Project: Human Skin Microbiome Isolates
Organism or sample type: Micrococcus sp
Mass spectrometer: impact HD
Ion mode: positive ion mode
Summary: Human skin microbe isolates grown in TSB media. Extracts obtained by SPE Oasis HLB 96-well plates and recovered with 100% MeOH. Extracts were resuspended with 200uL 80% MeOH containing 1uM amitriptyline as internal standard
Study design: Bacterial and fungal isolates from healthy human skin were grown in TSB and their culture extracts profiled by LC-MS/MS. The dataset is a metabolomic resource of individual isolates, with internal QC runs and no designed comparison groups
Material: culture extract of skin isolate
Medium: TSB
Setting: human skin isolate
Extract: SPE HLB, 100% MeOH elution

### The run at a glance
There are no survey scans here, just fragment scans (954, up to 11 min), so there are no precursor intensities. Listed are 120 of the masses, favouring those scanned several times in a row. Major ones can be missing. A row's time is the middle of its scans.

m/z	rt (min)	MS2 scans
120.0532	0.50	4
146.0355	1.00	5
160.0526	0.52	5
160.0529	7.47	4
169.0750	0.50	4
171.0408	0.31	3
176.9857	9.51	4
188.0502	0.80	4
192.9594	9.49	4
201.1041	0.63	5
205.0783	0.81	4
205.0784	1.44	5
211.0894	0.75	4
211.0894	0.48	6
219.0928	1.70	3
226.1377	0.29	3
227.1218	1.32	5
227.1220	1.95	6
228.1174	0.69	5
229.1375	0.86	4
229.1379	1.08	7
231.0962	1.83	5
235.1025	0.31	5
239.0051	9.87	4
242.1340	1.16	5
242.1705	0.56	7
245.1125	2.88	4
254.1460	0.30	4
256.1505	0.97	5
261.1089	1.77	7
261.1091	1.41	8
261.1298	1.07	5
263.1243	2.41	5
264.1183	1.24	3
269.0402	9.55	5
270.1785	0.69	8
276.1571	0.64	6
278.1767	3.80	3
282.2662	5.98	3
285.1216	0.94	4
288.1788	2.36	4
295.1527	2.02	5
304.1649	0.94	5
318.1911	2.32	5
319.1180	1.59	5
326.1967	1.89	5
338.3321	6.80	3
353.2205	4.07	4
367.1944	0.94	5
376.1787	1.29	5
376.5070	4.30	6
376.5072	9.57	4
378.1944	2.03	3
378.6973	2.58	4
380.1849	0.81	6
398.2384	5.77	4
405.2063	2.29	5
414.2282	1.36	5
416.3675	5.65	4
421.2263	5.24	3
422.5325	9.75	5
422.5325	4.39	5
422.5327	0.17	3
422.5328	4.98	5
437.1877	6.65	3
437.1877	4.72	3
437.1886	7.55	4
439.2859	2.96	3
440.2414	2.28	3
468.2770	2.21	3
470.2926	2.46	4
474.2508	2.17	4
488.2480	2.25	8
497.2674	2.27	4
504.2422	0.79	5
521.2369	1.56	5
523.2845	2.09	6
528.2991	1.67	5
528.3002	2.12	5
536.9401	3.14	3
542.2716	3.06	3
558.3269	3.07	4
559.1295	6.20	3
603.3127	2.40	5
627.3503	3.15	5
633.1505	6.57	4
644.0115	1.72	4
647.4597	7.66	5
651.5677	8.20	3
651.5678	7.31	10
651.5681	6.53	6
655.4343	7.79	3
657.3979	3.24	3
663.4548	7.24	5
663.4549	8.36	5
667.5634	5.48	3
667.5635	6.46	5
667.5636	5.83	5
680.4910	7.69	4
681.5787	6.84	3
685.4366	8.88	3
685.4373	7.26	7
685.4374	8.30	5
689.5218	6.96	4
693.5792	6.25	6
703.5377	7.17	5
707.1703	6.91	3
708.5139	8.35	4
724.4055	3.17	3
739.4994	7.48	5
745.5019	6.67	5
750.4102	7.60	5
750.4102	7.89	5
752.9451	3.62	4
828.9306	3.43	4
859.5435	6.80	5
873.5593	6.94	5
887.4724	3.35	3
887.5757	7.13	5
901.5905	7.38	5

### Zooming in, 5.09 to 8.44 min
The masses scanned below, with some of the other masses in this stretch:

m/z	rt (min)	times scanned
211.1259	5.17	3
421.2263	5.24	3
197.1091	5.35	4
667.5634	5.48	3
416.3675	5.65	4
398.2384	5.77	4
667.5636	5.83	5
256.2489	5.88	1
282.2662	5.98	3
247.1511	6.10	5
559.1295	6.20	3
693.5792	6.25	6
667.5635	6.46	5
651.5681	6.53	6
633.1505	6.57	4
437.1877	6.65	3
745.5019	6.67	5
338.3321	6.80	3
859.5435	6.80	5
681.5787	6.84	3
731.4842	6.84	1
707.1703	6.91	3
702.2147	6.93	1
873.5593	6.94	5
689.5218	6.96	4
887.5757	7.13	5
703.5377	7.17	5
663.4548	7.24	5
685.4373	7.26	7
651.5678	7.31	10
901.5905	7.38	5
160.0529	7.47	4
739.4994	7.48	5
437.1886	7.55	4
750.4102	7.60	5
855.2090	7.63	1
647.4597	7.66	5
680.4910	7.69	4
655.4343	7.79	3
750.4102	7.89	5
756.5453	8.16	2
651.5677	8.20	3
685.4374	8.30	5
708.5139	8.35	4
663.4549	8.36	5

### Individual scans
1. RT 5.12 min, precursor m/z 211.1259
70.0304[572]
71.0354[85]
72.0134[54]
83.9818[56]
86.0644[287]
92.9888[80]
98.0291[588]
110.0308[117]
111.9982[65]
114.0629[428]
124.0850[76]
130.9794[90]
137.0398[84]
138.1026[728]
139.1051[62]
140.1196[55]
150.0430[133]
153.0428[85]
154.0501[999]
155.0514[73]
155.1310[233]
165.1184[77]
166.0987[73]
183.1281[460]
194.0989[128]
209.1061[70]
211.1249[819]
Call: Precursor loses NH3 to 194.0989. Formula: undetermined. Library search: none.

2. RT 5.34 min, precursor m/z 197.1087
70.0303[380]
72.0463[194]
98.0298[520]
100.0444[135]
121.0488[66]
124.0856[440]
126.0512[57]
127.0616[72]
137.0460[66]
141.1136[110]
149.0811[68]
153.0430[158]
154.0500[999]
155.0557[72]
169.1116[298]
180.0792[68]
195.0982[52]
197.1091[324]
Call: Formula: undetermined. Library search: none.

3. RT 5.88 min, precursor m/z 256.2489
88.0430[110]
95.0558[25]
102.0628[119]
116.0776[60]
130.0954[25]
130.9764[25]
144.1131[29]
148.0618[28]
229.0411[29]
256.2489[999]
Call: Formula: undetermined. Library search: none.

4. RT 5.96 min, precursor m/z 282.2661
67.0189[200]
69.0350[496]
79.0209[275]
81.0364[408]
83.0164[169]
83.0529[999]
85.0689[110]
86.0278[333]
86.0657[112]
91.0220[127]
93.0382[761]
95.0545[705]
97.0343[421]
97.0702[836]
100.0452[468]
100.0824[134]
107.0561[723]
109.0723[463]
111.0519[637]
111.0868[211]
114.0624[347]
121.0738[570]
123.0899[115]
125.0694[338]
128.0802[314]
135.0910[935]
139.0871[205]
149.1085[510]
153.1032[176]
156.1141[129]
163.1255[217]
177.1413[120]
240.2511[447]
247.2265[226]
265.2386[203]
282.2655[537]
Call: Precursor loses NH3 to 265.2386. Formula: undetermined. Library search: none.

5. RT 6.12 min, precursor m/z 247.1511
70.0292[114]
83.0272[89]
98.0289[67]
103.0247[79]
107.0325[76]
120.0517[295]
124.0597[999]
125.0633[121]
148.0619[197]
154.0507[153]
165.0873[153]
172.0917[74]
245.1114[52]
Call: Formula: undetermined. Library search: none.

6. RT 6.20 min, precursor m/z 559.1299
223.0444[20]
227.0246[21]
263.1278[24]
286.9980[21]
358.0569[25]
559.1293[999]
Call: Ion formula probably C26H25ClN6NaO3S+. This scan alone may not settle the call.
Chance of each structure for C26H25ClN6O3S [M+Na]+:
- 0.08 N#CCCN(C1CCCC1)S(=O)(=O)c1ccc(Nc2ncc3c(n2)-c2ccc(Cl)cc2NC(=O)C3)cc1
- 0.03 [C-]#[N+]CCN(C1CCCC1)S(=O)(=O)c1ccc(Nc2ncc3c(n2)-c2ccc(Cl)cc2NC(=O)C3)cc1
- 0.89 something else

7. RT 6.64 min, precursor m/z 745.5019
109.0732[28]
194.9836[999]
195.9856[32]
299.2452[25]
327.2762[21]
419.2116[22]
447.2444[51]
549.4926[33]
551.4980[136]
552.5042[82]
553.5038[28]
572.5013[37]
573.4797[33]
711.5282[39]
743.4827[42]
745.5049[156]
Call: Ion formula probably C38H75NaO10P+.

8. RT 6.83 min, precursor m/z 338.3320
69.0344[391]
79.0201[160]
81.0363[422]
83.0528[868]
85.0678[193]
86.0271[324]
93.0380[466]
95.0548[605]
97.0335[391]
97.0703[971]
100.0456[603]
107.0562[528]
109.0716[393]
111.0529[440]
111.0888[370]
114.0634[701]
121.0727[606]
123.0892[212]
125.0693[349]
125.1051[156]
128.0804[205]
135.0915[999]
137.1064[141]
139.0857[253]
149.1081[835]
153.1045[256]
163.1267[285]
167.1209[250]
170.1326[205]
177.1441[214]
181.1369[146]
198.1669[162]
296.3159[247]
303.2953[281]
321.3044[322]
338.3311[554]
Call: Precursor loses NH3 to 321.3044, H2O + NH3 to 303.2953. Low-mass fragments fit 135.0915 C8H11N2+. Formula: undetermined. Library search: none.

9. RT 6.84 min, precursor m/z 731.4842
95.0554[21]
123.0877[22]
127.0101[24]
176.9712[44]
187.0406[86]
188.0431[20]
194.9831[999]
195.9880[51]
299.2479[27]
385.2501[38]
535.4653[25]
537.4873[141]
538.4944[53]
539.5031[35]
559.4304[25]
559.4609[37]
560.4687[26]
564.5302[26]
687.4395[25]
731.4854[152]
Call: Ion formula probably C37H73NaO10P+. Another ion of the same compound would help confirm this.

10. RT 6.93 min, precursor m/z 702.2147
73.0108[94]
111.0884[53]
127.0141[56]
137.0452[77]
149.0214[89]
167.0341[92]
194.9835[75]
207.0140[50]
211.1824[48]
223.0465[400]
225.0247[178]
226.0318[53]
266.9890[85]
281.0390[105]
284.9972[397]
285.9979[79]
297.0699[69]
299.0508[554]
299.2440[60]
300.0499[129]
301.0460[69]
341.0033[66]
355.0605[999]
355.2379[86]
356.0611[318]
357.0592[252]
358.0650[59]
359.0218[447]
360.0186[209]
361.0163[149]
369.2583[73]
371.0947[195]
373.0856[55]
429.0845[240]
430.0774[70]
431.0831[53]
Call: Formula: undetermined. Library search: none.

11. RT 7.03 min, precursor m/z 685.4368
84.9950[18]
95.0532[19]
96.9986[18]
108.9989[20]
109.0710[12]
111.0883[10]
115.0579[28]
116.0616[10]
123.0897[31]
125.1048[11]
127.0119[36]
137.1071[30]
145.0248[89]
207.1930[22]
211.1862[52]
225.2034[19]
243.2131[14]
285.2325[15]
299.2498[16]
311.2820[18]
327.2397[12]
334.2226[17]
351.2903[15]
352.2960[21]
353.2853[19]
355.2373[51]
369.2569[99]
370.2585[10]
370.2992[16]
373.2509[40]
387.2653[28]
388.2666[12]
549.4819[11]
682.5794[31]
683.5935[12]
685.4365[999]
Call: Ion formula probably C37H67O7P2+. This scan alone may not settle the call.

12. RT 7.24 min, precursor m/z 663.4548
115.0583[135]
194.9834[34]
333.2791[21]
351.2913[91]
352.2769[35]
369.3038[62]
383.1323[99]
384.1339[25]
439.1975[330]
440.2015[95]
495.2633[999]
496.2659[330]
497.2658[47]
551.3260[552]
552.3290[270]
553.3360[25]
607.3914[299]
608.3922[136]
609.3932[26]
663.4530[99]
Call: Ion formula C42H64O4P+; adduct and structure open. This scan alone may not settle the call.

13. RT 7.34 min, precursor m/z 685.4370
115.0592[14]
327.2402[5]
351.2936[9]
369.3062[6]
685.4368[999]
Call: Ion formula C42H63NaO4P+; adduct and structure open. Another ion of the same compound would help confirm this.

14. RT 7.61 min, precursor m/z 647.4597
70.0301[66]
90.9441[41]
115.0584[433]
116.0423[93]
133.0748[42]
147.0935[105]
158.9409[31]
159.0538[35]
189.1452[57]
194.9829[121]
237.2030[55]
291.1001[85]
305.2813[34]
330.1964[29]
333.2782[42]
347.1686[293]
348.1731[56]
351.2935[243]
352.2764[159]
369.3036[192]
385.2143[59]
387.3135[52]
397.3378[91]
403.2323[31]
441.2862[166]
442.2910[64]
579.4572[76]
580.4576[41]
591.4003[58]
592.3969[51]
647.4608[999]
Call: Ion formula C42H64O3P+; adduct and structure open. This scan alone may not settle the call. Some main peaks are unassigned, so the spectrum may be mixed.

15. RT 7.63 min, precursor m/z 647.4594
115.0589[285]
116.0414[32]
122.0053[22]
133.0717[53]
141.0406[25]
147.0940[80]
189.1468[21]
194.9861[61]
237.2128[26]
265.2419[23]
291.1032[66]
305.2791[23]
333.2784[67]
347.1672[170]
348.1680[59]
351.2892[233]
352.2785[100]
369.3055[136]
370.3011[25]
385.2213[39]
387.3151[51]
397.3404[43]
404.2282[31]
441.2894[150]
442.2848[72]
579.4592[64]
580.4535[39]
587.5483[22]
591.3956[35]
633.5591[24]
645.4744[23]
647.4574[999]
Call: Ion formula C42H64O3P+; adduct and structure open. This scan alone may not settle the call.

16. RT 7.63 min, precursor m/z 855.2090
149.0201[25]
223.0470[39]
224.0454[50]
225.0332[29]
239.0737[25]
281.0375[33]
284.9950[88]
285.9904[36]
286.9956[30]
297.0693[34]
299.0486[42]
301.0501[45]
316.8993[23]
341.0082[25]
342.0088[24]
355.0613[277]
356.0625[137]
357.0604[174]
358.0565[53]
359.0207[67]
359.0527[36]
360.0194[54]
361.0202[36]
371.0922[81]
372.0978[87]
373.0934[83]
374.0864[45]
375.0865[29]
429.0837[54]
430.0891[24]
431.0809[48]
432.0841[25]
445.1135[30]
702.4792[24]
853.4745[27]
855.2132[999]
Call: Ion formula probably C42H40NaO18+. This scan alone may not settle the call.
Assigned peaks:
- 855.2132 = C42H40NaO18+ precursor
- 445.1135 = C22H21O10+
- 429.0837 = C12H22NaO15+
- 375.0865 = C22H15O6+
- 372.0978 = C21H17NaO5+•
- 371.0922 = C23H15O5+
- 361.0202 = C16H9O10+
- 359.0527 = C19H12NaO6+
- 357.0604 = C18H13O8+
- 149.0201 = C6H6NaO3+

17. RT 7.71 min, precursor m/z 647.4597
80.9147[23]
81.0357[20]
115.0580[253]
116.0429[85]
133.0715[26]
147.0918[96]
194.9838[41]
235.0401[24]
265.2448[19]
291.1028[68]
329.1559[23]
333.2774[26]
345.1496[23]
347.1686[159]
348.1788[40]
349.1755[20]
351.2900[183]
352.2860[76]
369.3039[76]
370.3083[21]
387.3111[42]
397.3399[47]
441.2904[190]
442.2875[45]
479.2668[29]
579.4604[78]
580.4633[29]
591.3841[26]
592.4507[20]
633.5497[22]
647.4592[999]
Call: Ion formula C42H64O3P+; adduct and structure open. This scan alone may not settle the call.

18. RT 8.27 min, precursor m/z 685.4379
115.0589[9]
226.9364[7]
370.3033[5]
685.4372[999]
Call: Ion formula C42H63NaO4P+; adduct and structure open. Another ion of the same compound would help confirm this.

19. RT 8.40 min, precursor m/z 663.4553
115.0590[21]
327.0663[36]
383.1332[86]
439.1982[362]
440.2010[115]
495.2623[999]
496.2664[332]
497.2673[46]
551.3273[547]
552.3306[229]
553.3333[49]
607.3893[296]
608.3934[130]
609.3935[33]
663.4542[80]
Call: Ion formula C42H64O4P+; adduct and structure open. This scan alone may not settle the call.

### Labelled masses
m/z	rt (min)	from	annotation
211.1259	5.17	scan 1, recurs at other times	unassigned (perhaps background, or a peak's tail)
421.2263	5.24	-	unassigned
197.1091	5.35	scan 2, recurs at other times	unassigned (perhaps background, or a peak's tail)
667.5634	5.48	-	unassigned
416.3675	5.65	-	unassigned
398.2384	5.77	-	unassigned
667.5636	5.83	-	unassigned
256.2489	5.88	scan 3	unassigned
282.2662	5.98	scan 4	unassigned
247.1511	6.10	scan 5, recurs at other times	unassigned (perhaps background, or a peak's tail)
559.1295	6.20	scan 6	tentatively C26H25ClN6NaO3S+
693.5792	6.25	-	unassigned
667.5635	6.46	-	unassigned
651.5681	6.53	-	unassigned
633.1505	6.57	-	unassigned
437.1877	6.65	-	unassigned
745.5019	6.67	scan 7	tentatively C38H75NaO10P+
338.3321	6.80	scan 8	unassigned
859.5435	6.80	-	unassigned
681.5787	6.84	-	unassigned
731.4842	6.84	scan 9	tentatively C37H73NaO10P+
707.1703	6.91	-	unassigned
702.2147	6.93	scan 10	unassigned
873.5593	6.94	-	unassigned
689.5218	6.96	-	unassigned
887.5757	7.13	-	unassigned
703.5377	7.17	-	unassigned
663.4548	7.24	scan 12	probably C42H64O4P+
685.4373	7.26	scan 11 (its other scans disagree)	tentatively C37H67O7P2+
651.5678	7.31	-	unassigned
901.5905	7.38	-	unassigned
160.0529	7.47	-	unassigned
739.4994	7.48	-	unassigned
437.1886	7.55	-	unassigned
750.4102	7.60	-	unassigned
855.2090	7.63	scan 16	tentatively C42H40NaO18+
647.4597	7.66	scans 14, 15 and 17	probably C42H64O3P+ (the spectrum may be mixed)
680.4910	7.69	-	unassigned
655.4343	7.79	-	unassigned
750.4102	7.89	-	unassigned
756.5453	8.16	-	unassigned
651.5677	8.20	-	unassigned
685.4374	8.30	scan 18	probably C42H63NaO4P+
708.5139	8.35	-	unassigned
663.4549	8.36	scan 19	probably C42H64O4P+